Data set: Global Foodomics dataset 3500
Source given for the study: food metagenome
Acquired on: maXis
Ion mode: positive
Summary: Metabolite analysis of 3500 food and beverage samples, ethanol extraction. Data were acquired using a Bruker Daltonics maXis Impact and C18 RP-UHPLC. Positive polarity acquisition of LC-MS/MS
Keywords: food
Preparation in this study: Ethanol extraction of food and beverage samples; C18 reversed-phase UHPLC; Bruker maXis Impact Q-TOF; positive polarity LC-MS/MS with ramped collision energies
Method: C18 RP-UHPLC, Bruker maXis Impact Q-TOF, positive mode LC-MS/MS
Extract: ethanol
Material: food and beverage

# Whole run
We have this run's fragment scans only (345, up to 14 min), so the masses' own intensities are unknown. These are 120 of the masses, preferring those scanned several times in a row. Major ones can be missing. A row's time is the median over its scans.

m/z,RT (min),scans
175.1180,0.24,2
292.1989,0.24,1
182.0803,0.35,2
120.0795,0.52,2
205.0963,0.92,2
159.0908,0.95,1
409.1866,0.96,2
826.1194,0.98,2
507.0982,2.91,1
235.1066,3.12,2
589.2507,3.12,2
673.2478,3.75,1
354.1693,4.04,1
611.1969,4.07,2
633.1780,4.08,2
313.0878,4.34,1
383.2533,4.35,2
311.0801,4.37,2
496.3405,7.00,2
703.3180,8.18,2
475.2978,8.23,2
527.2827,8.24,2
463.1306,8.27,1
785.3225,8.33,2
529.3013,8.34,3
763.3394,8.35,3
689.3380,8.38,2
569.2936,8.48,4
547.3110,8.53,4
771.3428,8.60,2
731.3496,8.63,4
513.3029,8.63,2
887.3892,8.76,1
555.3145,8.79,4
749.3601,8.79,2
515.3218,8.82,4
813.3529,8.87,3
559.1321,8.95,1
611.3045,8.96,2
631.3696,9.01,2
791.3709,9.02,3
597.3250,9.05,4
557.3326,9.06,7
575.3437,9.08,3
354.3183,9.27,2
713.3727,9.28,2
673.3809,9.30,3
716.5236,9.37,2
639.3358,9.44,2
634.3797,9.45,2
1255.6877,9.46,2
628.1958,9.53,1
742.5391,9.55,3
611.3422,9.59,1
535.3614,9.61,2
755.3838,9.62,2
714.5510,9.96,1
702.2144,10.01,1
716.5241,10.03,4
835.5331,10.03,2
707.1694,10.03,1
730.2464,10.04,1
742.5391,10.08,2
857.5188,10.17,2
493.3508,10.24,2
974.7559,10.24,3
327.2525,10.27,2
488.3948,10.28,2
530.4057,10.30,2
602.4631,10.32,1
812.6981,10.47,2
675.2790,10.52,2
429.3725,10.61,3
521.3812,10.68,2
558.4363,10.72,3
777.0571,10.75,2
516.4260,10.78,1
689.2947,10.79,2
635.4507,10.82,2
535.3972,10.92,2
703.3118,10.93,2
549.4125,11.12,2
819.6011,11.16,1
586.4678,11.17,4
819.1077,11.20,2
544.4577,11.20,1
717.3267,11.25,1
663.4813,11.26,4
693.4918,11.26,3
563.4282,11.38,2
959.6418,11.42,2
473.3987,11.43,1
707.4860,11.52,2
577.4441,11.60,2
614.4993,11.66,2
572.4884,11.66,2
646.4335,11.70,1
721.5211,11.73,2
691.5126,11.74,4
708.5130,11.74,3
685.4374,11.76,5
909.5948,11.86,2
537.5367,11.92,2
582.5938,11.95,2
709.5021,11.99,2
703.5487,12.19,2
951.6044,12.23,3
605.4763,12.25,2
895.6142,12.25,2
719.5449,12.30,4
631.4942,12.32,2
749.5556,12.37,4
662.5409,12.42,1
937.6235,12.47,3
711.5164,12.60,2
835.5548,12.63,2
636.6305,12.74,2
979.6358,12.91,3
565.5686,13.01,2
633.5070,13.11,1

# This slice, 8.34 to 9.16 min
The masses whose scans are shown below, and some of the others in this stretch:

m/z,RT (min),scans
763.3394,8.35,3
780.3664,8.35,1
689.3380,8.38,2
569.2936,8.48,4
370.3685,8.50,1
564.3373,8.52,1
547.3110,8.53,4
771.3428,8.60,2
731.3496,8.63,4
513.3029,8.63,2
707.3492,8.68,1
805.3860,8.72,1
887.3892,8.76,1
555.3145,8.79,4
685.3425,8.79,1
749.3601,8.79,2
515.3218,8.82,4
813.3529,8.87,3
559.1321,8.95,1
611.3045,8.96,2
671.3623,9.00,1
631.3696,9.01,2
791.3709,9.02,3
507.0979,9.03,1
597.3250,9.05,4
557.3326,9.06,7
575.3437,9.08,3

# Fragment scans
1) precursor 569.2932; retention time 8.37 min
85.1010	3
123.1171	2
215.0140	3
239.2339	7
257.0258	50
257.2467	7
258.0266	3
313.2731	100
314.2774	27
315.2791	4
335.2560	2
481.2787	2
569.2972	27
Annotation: Ion formula probably C27H46NaO11+. (p = 0.54).
Candidates for C27H46O11 [M+Na]+, with the chance of each:
0.33 CCCCCCCCCCCCCCCC(=O)OCC(O)COC(=O)C(OC(C)=O)C(OC(C)=O)C(=O)O
0.07 CCCCCCCCCCCCCCCC(=O)OCC(CO)OC(=O)C(OC(C)=O)C(OC(C)=O)C(=O)O
0.60 none of these
Annotated peaks:
m/z 239.2339 C16H31O+
m/z 257.2467 C16H33O2+
m/z 313.2731 C19H37O3+

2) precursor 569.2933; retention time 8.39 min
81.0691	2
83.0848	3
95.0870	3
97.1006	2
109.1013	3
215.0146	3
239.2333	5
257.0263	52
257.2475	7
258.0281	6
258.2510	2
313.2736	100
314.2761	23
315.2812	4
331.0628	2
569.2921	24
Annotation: Ion formula probably C27H46NaO11+. (p = 0.54).
Candidates for C27H46O11 [M+Na]+, with the chance of each:
0.33 CCCCCCCCCCCCCCCC(=O)OCC(O)COC(=O)C(OC(C)=O)C(OC(C)=O)C(=O)O
0.07 CCCCCCCCCCCCCCCC(=O)OCC(CO)OC(=O)C(OC(C)=O)C(OC(C)=O)C(=O)O
0.60 none of these
Annotated peaks:
m/z 239.2333 C16H31O+
m/z 257.2475 C16H33O2+
m/z 313.2736 C19H37O3+
m/z 569.2921 precursor

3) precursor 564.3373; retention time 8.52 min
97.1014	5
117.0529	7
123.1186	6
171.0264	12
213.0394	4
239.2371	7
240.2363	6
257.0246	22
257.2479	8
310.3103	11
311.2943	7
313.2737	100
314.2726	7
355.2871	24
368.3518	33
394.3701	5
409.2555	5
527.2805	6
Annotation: The ion is C27H50NO11+. Another ion of the same compound would help confirm this. (p = 0.93).
Annotated peaks:
m/z 97.1014 C7H13+
m/z 117.0529 C5H9O3+
m/z 171.0264 C7H7O5+
m/z 213.0394 C9H9O6+
m/z 239.2371 C16H31O+
m/z 257.2479 C16H33O2+
m/z 310.3103 C20H40NO+
m/z 311.2943 C20H39O2+
m/z 313.2737 C19H37O3+
m/z 368.3518 C23H46NO2+ (loss of C4H4O9)

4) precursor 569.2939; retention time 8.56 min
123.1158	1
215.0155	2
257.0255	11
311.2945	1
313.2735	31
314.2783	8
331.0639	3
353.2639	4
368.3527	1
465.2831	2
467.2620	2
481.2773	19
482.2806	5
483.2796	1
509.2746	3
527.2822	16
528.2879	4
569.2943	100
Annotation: Likely formula C27H46O11 ([M+Na]+, ion C27H46NaO11+). (p = 0.97). Likely class: Carboxylic acids and derivatives.
Candidates for C27H46O11 [M+Na]+, with the chance of each:
0.46 CCCCCCCCCCCCCCCC(=O)OCC(O)COC(=O)C(OC(C)=O)C(OC(C)=O)C(=O)O
0.11 CCCCCCCCCCCCCCCC(=O)OCC(CO)OC(=O)C(OC(C)=O)C(OC(C)=O)C(=O)O
0.43 none of these
Annotated peaks:
m/z 311.2945 C20H39O2+
m/z 313.2735 C19H37O3+
m/z 569.2943 precursor

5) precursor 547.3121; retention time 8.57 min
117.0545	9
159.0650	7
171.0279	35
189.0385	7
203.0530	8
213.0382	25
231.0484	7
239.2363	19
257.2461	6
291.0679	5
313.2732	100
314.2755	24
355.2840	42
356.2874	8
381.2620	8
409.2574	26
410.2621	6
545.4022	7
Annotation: Comes out with scan 4, and the two masses fit one molecule, C27H46O11, as [M+Na]+ there and [M+H]+ here. So this ion is probably C27H47O11+.
Candidates for C27H46O11 [M+H]+, with the chance of each:
0.07 CCCCCCCCCCCCCCCC(=O)OCC(CO)OC(=O)C(OC(C)=O)C(OC(C)=O)C(=O)O
0.05 CCCCCCCCCCCCCCCC(=O)OCC(O)COC(=O)C(OC(C)=O)C(OC(C)=O)C(=O)O
0.88 none of these
Annotated peaks:
m/z 117.0545 C5H9O3+
m/z 159.0650 C7H11O4+
m/z 171.0279 C7H7O5+
m/z 189.0385 C7H9O6+
m/z 203.0530 C8H11O6+
m/z 213.0382 C9H9O6+
m/z 231.0484 C9H11O7+
m/z 239.2363 C16H31O+
m/z 257.2461 C16H33O2+
m/z 291.0679 C11H15O9+
m/z 313.2732 C19H37O3+
m/z 355.2840 C21H39O4+ (loss of C6H8O7)
m/z 381.2620 C22H37O5+ (loss of C5H10O6)
m/z 409.2574 C23H37O6+ (loss of C4H10O5)

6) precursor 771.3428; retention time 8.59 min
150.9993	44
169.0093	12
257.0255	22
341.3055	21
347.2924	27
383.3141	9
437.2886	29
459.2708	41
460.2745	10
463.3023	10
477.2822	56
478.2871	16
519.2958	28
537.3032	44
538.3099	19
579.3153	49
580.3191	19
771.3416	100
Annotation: Ion formula probably C35H56NaO17+. (p = 0.69).
Annotated peaks:
m/z 150.9993 C5H4NaO4+
m/z 169.0093 C5H6NaO5+
m/z 341.3055 C21H41O3+
m/z 771.3416 precursor

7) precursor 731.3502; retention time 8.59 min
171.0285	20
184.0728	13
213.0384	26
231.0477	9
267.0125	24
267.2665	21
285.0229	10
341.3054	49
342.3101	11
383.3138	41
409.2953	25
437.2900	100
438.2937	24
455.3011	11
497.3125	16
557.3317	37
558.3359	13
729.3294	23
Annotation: Ion formula probably C35H55O16+. (p = 0.65).
Annotated peaks:
m/z 171.0285 C7H7O5+
m/z 213.0384 C9H9O6+
m/z 231.0477 C9H11O7+
m/z 267.0125 C11H7O8+
m/z 267.2665 C18H35O+
m/z 285.0229 C11H9O9+
m/z 341.3054 C21H41O3+
m/z 383.3138 C23H43O4+
m/z 409.2953 C24H41O5+
m/z 437.2900 C25H41O6+
m/z 455.3011 C25H43O7+
m/z 497.3125 C27H45O8+
m/z 557.3317 C29H49O10+ (loss of C6H6O6)

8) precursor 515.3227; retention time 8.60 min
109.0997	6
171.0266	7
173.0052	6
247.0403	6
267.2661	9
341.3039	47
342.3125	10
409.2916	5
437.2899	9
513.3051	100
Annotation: Tentative formulas, best first: C27H47O9+, score 0.24.

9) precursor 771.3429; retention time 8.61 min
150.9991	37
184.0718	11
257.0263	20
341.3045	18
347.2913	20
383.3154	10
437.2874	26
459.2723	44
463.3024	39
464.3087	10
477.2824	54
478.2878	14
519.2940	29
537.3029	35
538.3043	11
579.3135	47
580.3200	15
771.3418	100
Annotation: Ion formula probably C35H56NaO17+. (p = 0.69).
Annotated peaks:
m/z 150.9991 C5H4NaO4+
m/z 341.3045 C21H41O3+
m/z 771.3418 precursor

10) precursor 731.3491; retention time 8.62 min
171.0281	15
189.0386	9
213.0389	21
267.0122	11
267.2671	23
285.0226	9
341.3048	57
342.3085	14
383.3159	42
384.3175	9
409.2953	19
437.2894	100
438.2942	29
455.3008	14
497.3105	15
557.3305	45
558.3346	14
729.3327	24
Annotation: Ion formula probably C35H55O16+. (p = 0.65).
Annotated peaks:
m/z 171.0281 C7H7O5+
m/z 189.0386 C7H9O6+
m/z 213.0389 C9H9O6+
m/z 267.0122 C11H7O8+
m/z 267.2671 C18H35O+
m/z 285.0226 C11H9O9+
m/z 341.3048 C21H41O3+
m/z 383.3159 C23H43O4+
m/z 409.2953 C24H41O5+
m/z 437.2894 C25H41O6+
m/z 455.3008 C25H43O7+
m/z 497.3105 C27H45O8+
m/z 557.3305 C29H49O10+ (loss of C6H6O6)

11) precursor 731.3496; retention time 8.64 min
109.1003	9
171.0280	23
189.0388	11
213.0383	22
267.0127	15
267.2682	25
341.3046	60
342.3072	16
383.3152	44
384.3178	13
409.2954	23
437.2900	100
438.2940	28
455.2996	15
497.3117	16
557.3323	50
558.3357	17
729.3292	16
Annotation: Ion formula probably C35H55O16+. (p = 0.65).
Annotated peaks:
m/z 109.1003 C8H13+
m/z 171.0280 C7H7O5+
m/z 189.0388 C7H9O6+
m/z 213.0383 C9H9O6+
m/z 267.0127 C11H7O8+
m/z 267.2682 C18H35O+
m/z 341.3046 C21H41O3+
m/z 383.3152 C23H43O4+
m/z 409.2954 C24H41O5+
m/z 437.2900 C25H41O6+
m/z 455.2996 C25H43O7+
m/z 497.3117 C27H45O8+
m/z 557.3323 C29H49O10+ (loss of C6H6O6)

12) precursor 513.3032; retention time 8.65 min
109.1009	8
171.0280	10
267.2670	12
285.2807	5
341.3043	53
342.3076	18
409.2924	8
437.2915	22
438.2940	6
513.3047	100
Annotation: Tentative formulas, best first: C27H45O9+, score 0.19.

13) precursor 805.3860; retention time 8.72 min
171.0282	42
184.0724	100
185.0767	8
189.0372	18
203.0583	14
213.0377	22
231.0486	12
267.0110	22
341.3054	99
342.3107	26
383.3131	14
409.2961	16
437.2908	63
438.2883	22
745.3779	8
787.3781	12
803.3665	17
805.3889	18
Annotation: Losses from the precursor: H2O to 787.3781.

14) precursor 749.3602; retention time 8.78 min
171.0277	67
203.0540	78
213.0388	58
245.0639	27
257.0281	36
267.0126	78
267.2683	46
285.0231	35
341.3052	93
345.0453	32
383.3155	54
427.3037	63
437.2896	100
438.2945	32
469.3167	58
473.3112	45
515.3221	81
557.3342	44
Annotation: Tentative formulas, best first: C35H57O17+, score 0.28.

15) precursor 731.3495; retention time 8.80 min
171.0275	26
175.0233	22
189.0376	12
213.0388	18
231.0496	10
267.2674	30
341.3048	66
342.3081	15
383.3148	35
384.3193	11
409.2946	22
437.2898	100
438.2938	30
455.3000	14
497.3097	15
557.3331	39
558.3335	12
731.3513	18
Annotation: Ion formula probably C35H55O16+. (p = 0.65).
Annotated peaks:
m/z 171.0275 C7H7O5+
m/z 175.0233 C6H7O6+
m/z 189.0376 C7H9O6+
m/z 213.0388 C9H9O6+
m/z 231.0496 C9H11O7+
m/z 267.2674 C18H35O+
m/z 341.3048 C21H41O3+
m/z 383.3148 C23H43O4+
m/z 409.2946 C24H41O5+
m/z 437.2898 C25H41O6+
m/z 455.3000 C25H43O7+
m/z 497.3097 C27H45O8+
m/z 557.3331 C29H49O10+ (loss of C6H6O6)
m/z 731.3513 precursor

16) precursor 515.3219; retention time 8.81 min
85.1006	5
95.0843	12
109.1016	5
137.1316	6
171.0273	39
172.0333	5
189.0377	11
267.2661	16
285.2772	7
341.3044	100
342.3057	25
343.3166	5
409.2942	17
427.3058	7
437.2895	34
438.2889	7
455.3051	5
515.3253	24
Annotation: Ion formula probably C27H47O9+. (p = 0.67).
Annotated peaks:
m/z 85.1006 C6H13+
m/z 95.0843 C7H11+
m/z 109.1016 C8H13+
m/z 137.1316 C10H17+
m/z 171.0273 C7H7O5+
m/z 189.0377 C7H9O6+
m/z 267.2661 C18H35O+
m/z 285.2772 C18H37O2+
m/z 341.3044 C21H41O3+ (loss of C6H6O6)
m/z 343.3166 C21H43O3+ (loss of C6H4O6)
m/z 409.2942 C24H41O5+ (loss of C3H6O4)
m/z 427.3058 C24H43O6+ (loss of C3H4O3)
m/z 437.2895 C25H41O6+ (loss of C2H6O3)

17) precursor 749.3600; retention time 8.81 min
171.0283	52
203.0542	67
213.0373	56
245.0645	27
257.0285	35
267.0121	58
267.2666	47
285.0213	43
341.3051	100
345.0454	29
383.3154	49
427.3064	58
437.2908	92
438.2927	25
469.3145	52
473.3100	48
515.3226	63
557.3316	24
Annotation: Tentative formulas, best first: C35H57O17+, score 0.29.

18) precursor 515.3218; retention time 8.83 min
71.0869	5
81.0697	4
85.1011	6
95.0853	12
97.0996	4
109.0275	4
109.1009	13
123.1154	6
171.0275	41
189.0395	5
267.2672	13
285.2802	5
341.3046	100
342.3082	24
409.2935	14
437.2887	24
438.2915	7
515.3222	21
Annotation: Ion formula probably C27H47O9+. (p = 0.67).
Annotated peaks:
m/z 71.0869 C5H11+
m/z 85.1011 C6H13+
m/z 95.0853 C7H11+
m/z 97.0996 C7H13+
m/z 109.0275 C6H5O2+
m/z 109.1009 C8H13+
m/z 123.1154 C9H15+
m/z 171.0275 C7H7O5+
m/z 189.0395 C7H9O6+
m/z 267.2672 C18H35O+
m/z 285.2802 C18H37O2+
m/z 341.3046 C21H41O3+ (loss of C6H6O6)
m/z 409.2935 C24H41O5+ (loss of C3H6O4)
m/z 437.2887 C25H41O6+ (loss of C2H6O3)
m/z 515.3222 precursor

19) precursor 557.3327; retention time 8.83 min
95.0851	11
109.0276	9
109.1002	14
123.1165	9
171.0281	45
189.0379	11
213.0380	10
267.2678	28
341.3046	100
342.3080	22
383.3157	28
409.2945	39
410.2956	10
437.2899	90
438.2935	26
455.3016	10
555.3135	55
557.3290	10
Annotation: Likely formula C29H48O10 ([M+H]+, ion C29H49O10+). (p = 0.85).
Candidates for C29H50O11 [M+H-H2O]+, with the chance of each:
0.08 CCCCCCCCCCCCCCCCCC(=O)OCC(O)COC(=O)C(OC(C)=O)C(OC(C)=O)C(=O)O
0.04 CCCCCCCCCCCCCCCCCC(=O)OCC(CO)OC(=O)C(OC(C)=O)C(OC(C)=O)C(=O)O
0.88 none of these
Annotated peaks:
m/z 95.0851 C7H11+
m/z 109.0276 C6H5O2+
m/z 109.1002 C8H13+
m/z 123.1165 C9H15+
m/z 171.0281 C7H7O5+
m/z 189.0379 C7H9O6+
m/z 213.0380 C9H9O6+
m/z 267.2678 C18H35O+
m/z 341.3046 C21H41O3+
m/z 383.3157 C23H43O4+ (loss of C6H6O6)
m/z 409.2945 C24H41O5+ (loss of C5H8O5)
m/z 437.2899 C25H41O6+ (loss of C4H8O4)
m/z 455.3016 C25H43O7+ (loss of C4H6O3)
m/z 557.3290 precursor

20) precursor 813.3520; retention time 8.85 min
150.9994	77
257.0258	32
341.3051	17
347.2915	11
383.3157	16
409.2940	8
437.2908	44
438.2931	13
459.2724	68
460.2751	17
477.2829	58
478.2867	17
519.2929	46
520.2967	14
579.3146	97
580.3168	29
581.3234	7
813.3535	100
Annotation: Tentatively CCCCCCCCCCCCCCCCCC(=O)OCC(COC(=O)C(OC(C)=O)C(OC(C)=O)C(=O)O)OC(=O)C(OC(C)=O)C(OC(C)=O)C(=O)O or a related isomer (C37H58O18, [M+Na]+). (p = 0.56).
Annotated peaks:
m/z 150.9994 C5H4NaO4+
m/z 341.3051 C21H41O3+
m/z 383.3157 C23H43O4+
m/z 437.2908 C25H41O6+
m/z 813.3535 precursor

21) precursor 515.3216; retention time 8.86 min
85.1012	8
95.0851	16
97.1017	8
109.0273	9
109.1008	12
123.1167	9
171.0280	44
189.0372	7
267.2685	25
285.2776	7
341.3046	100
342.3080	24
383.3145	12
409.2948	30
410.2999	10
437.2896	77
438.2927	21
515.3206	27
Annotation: Ion formula probably C27H47O9+. (p = 0.67).
Annotated peaks:
m/z 85.1012 C6H13+
m/z 95.0851 C7H11+
m/z 97.1017 C7H13+
m/z 109.0273 C6H5O2+
m/z 109.1008 C8H13+
m/z 123.1167 C9H15+
m/z 171.0280 C7H7O5+
m/z 189.0372 C7H9O6+
m/z 267.2685 C18H35O+
m/z 285.2776 C18H37O2+
m/z 341.3046 C21H41O3+ (loss of C6H6O6)
m/z 383.3145 C23H43O4+ (loss of C4H4O5)
m/z 409.2948 C24H41O5+ (loss of C3H6O4)
m/z 437.2896 C25H41O6+ (loss of C2H6O3)
m/z 515.3206 precursor

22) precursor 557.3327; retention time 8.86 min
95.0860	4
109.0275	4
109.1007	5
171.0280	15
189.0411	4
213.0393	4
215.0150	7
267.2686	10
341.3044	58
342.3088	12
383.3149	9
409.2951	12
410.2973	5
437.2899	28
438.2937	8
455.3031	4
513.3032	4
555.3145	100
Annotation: Likely formula C29H48O10 ([M+H]+, ion C29H49O10+). (p = 0.83).
Candidates for C29H50O11 [M+H-H2O]+, with the chance of each:
0.08 CCCCCCCCCCCCCCCCCC(=O)OCC(O)COC(=O)C(OC(C)=O)C(OC(C)=O)C(=O)O
0.04 CCCCCCCCCCCCCCCCCC(=O)OCC(CO)OC(=O)C(OC(C)=O)C(OC(C)=O)C(=O)O
0.88 none of these
Annotated peaks:
m/z 95.0860 C7H11+
m/z 109.0275 C6H5O2+
m/z 109.1007 C8H13+
m/z 171.0280 C7H7O5+
m/z 213.0393 C9H9O6+
m/z 215.0150 C8H7O7+
m/z 267.2686 C18H35O+
m/z 341.3044 C21H41O3+
m/z 383.3149 C23H43O4+ (loss of C6H6O6)
m/z 409.2951 C24H41O5+ (loss of C5H8O5)
m/z 437.2899 C25H41O6+ (loss of C4H8O4)
m/z 513.3032 C27H45O9+ (loss of C2H4O)

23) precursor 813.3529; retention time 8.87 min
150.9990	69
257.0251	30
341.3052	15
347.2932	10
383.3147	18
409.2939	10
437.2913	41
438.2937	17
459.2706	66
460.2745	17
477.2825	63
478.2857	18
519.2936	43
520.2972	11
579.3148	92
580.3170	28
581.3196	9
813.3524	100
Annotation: Tentatively CCCCCCCCCCCCCCCCCC(=O)OCC(COC(=O)C(OC(C)=O)C(OC(C)=O)C(=O)O)OC(=O)C(OC(C)=O)C(OC(C)=O)C(=O)O or a related isomer (C37H58O18, [M+Na]+). (p = 0.56).
Annotated peaks:
m/z 150.9990 C5H4NaO4+
m/z 341.3052 C21H41O3+
m/z 437.2913 C25H41O6+
m/z 813.3524 precursor

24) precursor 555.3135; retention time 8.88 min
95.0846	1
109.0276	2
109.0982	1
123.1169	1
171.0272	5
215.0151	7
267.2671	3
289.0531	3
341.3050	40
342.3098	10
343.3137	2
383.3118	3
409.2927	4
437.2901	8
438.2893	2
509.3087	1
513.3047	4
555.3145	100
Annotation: Tentative formulas, best first: C27H48NaO10+, score 0.09.

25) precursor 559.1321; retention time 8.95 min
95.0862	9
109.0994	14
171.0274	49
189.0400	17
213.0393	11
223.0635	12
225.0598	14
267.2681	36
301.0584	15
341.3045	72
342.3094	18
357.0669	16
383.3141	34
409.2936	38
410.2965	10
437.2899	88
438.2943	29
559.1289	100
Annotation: Reads as siloxane background ion. A better scan would help confirm this. (p = 0.93)

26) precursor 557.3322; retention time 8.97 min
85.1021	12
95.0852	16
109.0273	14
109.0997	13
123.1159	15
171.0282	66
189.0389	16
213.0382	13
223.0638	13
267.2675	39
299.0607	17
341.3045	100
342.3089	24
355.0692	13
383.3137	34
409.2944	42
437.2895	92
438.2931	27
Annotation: Likely formula C29H48O10 ([M+H]+, ion C29H49O10+). (p = 0.84).
Candidates for C29H50O11 [M+H-H2O]+, with the chance of each:
0.08 CCCCCCCCCCCCCCCCCC(=O)OCC(O)COC(=O)C(OC(C)=O)C(OC(C)=O)C(=O)O
0.04 CCCCCCCCCCCCCCCCCC(=O)OCC(CO)OC(=O)C(OC(C)=O)C(OC(C)=O)C(=O)O
0.88 none of these
Annotated peaks:
m/z 85.1021 C6H13+
m/z 95.0852 C7H11+
m/z 109.0273 C6H5O2+
m/z 109.0997 C8H13+
m/z 123.1159 C9H15+
m/z 171.0282 C7H7O5+
m/z 189.0389 C7H9O6+
m/z 213.0382 C9H9O6+
m/z 267.2675 C18H35O+
m/z 341.3045 C21H41O3+
m/z 383.3137 C23H43O4+ (loss of C6H6O6)
m/z 409.2944 C24H41O5+ (loss of C5H8O5)
m/z 437.2895 C25H41O6+ (loss of C4H8O4)

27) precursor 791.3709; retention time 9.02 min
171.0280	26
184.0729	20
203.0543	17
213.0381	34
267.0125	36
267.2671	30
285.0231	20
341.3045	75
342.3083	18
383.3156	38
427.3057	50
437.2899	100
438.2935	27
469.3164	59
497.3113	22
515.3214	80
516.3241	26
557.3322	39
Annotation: Tentatively CCCCCCCCCCCCCCCCCC(=O)OCC(COC(=O)C(OC(C)=O)C(OC(C)=O)C(=O)O)OC(=O)C(OC(C)=O)C(OC(C)=O)C(=O)O or a related isomer (C37H58O18, [M+H]+). (p = 0.56). Likely class: Carboxylic acids and derivatives.
Annotated peaks:
m/z 171.0280 C7H7O5+
m/z 203.0543 C8H11O6+
m/z 213.0381 C9H9O6+
m/z 267.0125 C11H7O8+
m/z 267.2671 C18H35O+
m/z 285.0231 C11H9O9+
m/z 341.3045 C21H41O3+
m/z 383.3156 C23H43O4+
m/z 427.3057 C24H43O6+
m/z 437.2899 C25H41O6+
m/z 469.3164 C26H45O7+
m/z 497.3113 C27H45O8+
m/z 515.3214 C27H47O9+
m/z 557.3322 C29H49O10+

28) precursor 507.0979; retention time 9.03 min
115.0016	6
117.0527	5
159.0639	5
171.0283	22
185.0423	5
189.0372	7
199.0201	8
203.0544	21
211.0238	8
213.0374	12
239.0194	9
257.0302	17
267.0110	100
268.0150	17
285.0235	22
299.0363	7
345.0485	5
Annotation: Likely formula C19H22O16 ([M+H]+, ion C19H23O16+). (p = 0.82).
Annotated peaks:
m/z 115.0016 C4H3O4+
m/z 117.0527 C5H9O3+
m/z 159.0639 C7H11O4+
m/z 171.0283 C7H7O5+
m/z 185.0423 C8H9O5+
m/z 189.0372 C7H9O6+
m/z 203.0544 C8H11O6+
m/z 211.0238 C9H7O6+
m/z 213.0374 C9H9O6+
m/z 239.0194 C10H7O7+
m/z 257.0302 C10H9O8+
m/z 267.0110 C11H7O8+
m/z 285.0235 C11H9O9+
m/z 299.0363 C12H11O9+

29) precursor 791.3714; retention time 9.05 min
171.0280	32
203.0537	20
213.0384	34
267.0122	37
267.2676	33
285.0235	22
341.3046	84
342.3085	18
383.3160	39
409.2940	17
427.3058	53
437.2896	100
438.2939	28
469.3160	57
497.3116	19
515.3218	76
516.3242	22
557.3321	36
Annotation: Tentatively CCCCCCCCCCCCCCCCCC(=O)OCC(COC(=O)C(OC(C)=O)C(OC(C)=O)C(=O)O)OC(=O)C(OC(C)=O)C(OC(C)=O)C(=O)O or a related isomer (C37H58O18, [M+H]+). (p = 0.56). Likely class: Carboxylic acids and derivatives.
Annotated peaks:
m/z 171.0280 C7H7O5+
m/z 203.0537 C8H11O6+
m/z 213.0384 C9H9O6+
m/z 267.0122 C11H7O8+
m/z 267.2676 C18H35O+
m/z 285.0235 C11H9O9+
m/z 341.3046 C21H41O3+
m/z 383.3160 C23H43O4+
m/z 409.2940 C24H41O5+
m/z 427.3058 C24H43O6+
m/z 437.2896 C25H41O6+
m/z 469.3160 C26H45O7+
m/z 497.3116 C27H45O8+
m/z 515.3218 C27H47O9+
m/z 557.3321 C29H49O10+

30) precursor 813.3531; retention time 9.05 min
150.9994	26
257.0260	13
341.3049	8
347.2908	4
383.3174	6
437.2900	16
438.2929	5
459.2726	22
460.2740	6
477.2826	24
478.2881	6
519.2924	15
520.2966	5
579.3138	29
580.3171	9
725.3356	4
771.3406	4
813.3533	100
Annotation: Tentatively CCCCCCCCCCCCCCCCCC(=O)OCC(COC(=O)C(OC(C)=O)C(OC(C)=O)C(=O)O)OC(=O)C(OC(C)=O)C(OC(C)=O)C(=O)O or a related isomer (C37H58O18, [M+Na]+). (p = 0.56).
Annotated peaks:
m/z 150.9994 C5H4NaO4+
m/z 341.3049 C21H41O3+
m/z 383.3174 C23H43O4+
m/z 813.3533 precursor

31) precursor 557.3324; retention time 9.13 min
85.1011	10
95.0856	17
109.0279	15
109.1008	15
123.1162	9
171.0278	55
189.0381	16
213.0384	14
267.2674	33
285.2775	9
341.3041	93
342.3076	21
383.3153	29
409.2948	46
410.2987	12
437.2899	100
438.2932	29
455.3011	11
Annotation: Likely formula C29H48O10 ([M+H]+, ion C29H49O10+). (p = 0.85).
Candidates for C29H50O11 [M+H-H2O]+, with the chance of each:
0.08 CCCCCCCCCCCCCCCCCC(=O)OCC(O)COC(=O)C(OC(C)=O)C(OC(C)=O)C(=O)O
0.04 CCCCCCCCCCCCCCCCCC(=O)OCC(CO)OC(=O)C(OC(C)=O)C(OC(C)=O)C(=O)O
0.88 none of these
Annotated peaks:
m/z 85.1011 C6H13+
m/z 95.0856 C7H11+
m/z 109.0279 C6H5O2+
m/z 109.1008 C8H13+
m/z 123.1162 C9H15+
m/z 171.0278 C7H7O5+
m/z 189.0381 C7H9O6+
m/z 213.0384 C9H9O6+
m/z 267.2674 C18H35O+
m/z 285.2775 C18H37O2+
m/z 341.3041 C21H41O3+
m/z 383.3153 C23H43O4+ (loss of C6H6O6)
m/z 409.2948 C24H41O5+ (loss of C5H8O5)
m/z 437.2899 C25H41O6+ (loss of C4H8O4)
m/z 455.3011 C25H43O7+ (loss of C4H6O3)

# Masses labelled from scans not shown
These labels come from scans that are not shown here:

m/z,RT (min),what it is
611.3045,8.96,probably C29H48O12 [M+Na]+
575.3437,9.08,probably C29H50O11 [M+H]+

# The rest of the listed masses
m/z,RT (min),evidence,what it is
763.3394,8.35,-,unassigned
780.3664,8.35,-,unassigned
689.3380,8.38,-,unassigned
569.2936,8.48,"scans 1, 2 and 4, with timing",probably [M+Na]+ of the molecule that gives 547.3110 (C27H46O11)
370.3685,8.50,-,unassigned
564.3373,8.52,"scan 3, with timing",probably [M+NH4]+ of the molecule that gives 547.3110 (C27H46O11)
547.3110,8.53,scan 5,probably C27H46O11 [M+H]+
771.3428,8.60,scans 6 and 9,tentatively C35H56NaO17+
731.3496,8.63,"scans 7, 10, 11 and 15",tentatively C35H55O16+
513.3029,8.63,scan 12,unassigned
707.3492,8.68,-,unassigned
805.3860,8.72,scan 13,unassigned
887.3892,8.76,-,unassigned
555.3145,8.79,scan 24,unassigned
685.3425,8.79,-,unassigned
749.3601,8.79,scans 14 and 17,unassigned
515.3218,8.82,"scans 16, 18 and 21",tentatively C27H47O9+
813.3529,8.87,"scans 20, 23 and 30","tentatively CCCCCCCCCCCCCCCCCC(=O)OCC(COC(=O)C(OC(C)=O)C(OC(C)=O)C(=O)O)OC(=O)C(OC(C)=O)C(OC(C)=O)C(=O)O or an isomer, C37H58O18 [M+Na]+"
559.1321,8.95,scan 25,probably a siloxane background ion
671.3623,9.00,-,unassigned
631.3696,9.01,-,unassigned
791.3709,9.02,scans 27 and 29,"tentatively CCCCCCCCCCCCCCCCCC(=O)OCC(COC(=O)C(OC(C)=O)C(OC(C)=O)C(=O)O)OC(=O)C(OC(C)=O)C(OC(C)=O)C(=O)O or an isomer, C37H58O18 [M+H]+"
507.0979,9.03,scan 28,probably C19H22O16 [M+H]+
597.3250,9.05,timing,probably [M+Na]+ of the molecule that gives 575.3437 (C29H50O11)
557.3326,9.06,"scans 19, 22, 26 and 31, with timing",probably [M+H-H2O]+ of the molecule that gives 575.3437 (C29H50O11)

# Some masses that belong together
- At 8.53 min, 3 masses probably come from one molecule, C27H46O11: 547.3110 [M+H]+, 569.2936 [M+Na]+ and 564.3373 [M+NH4]+.
- At 9.08 min, 3 masses probably come from one molecule, C29H50O11: 575.3437 [M+H]+, 597.3250 [M+Na]+ and 557.3326 [M+H-H2O]+.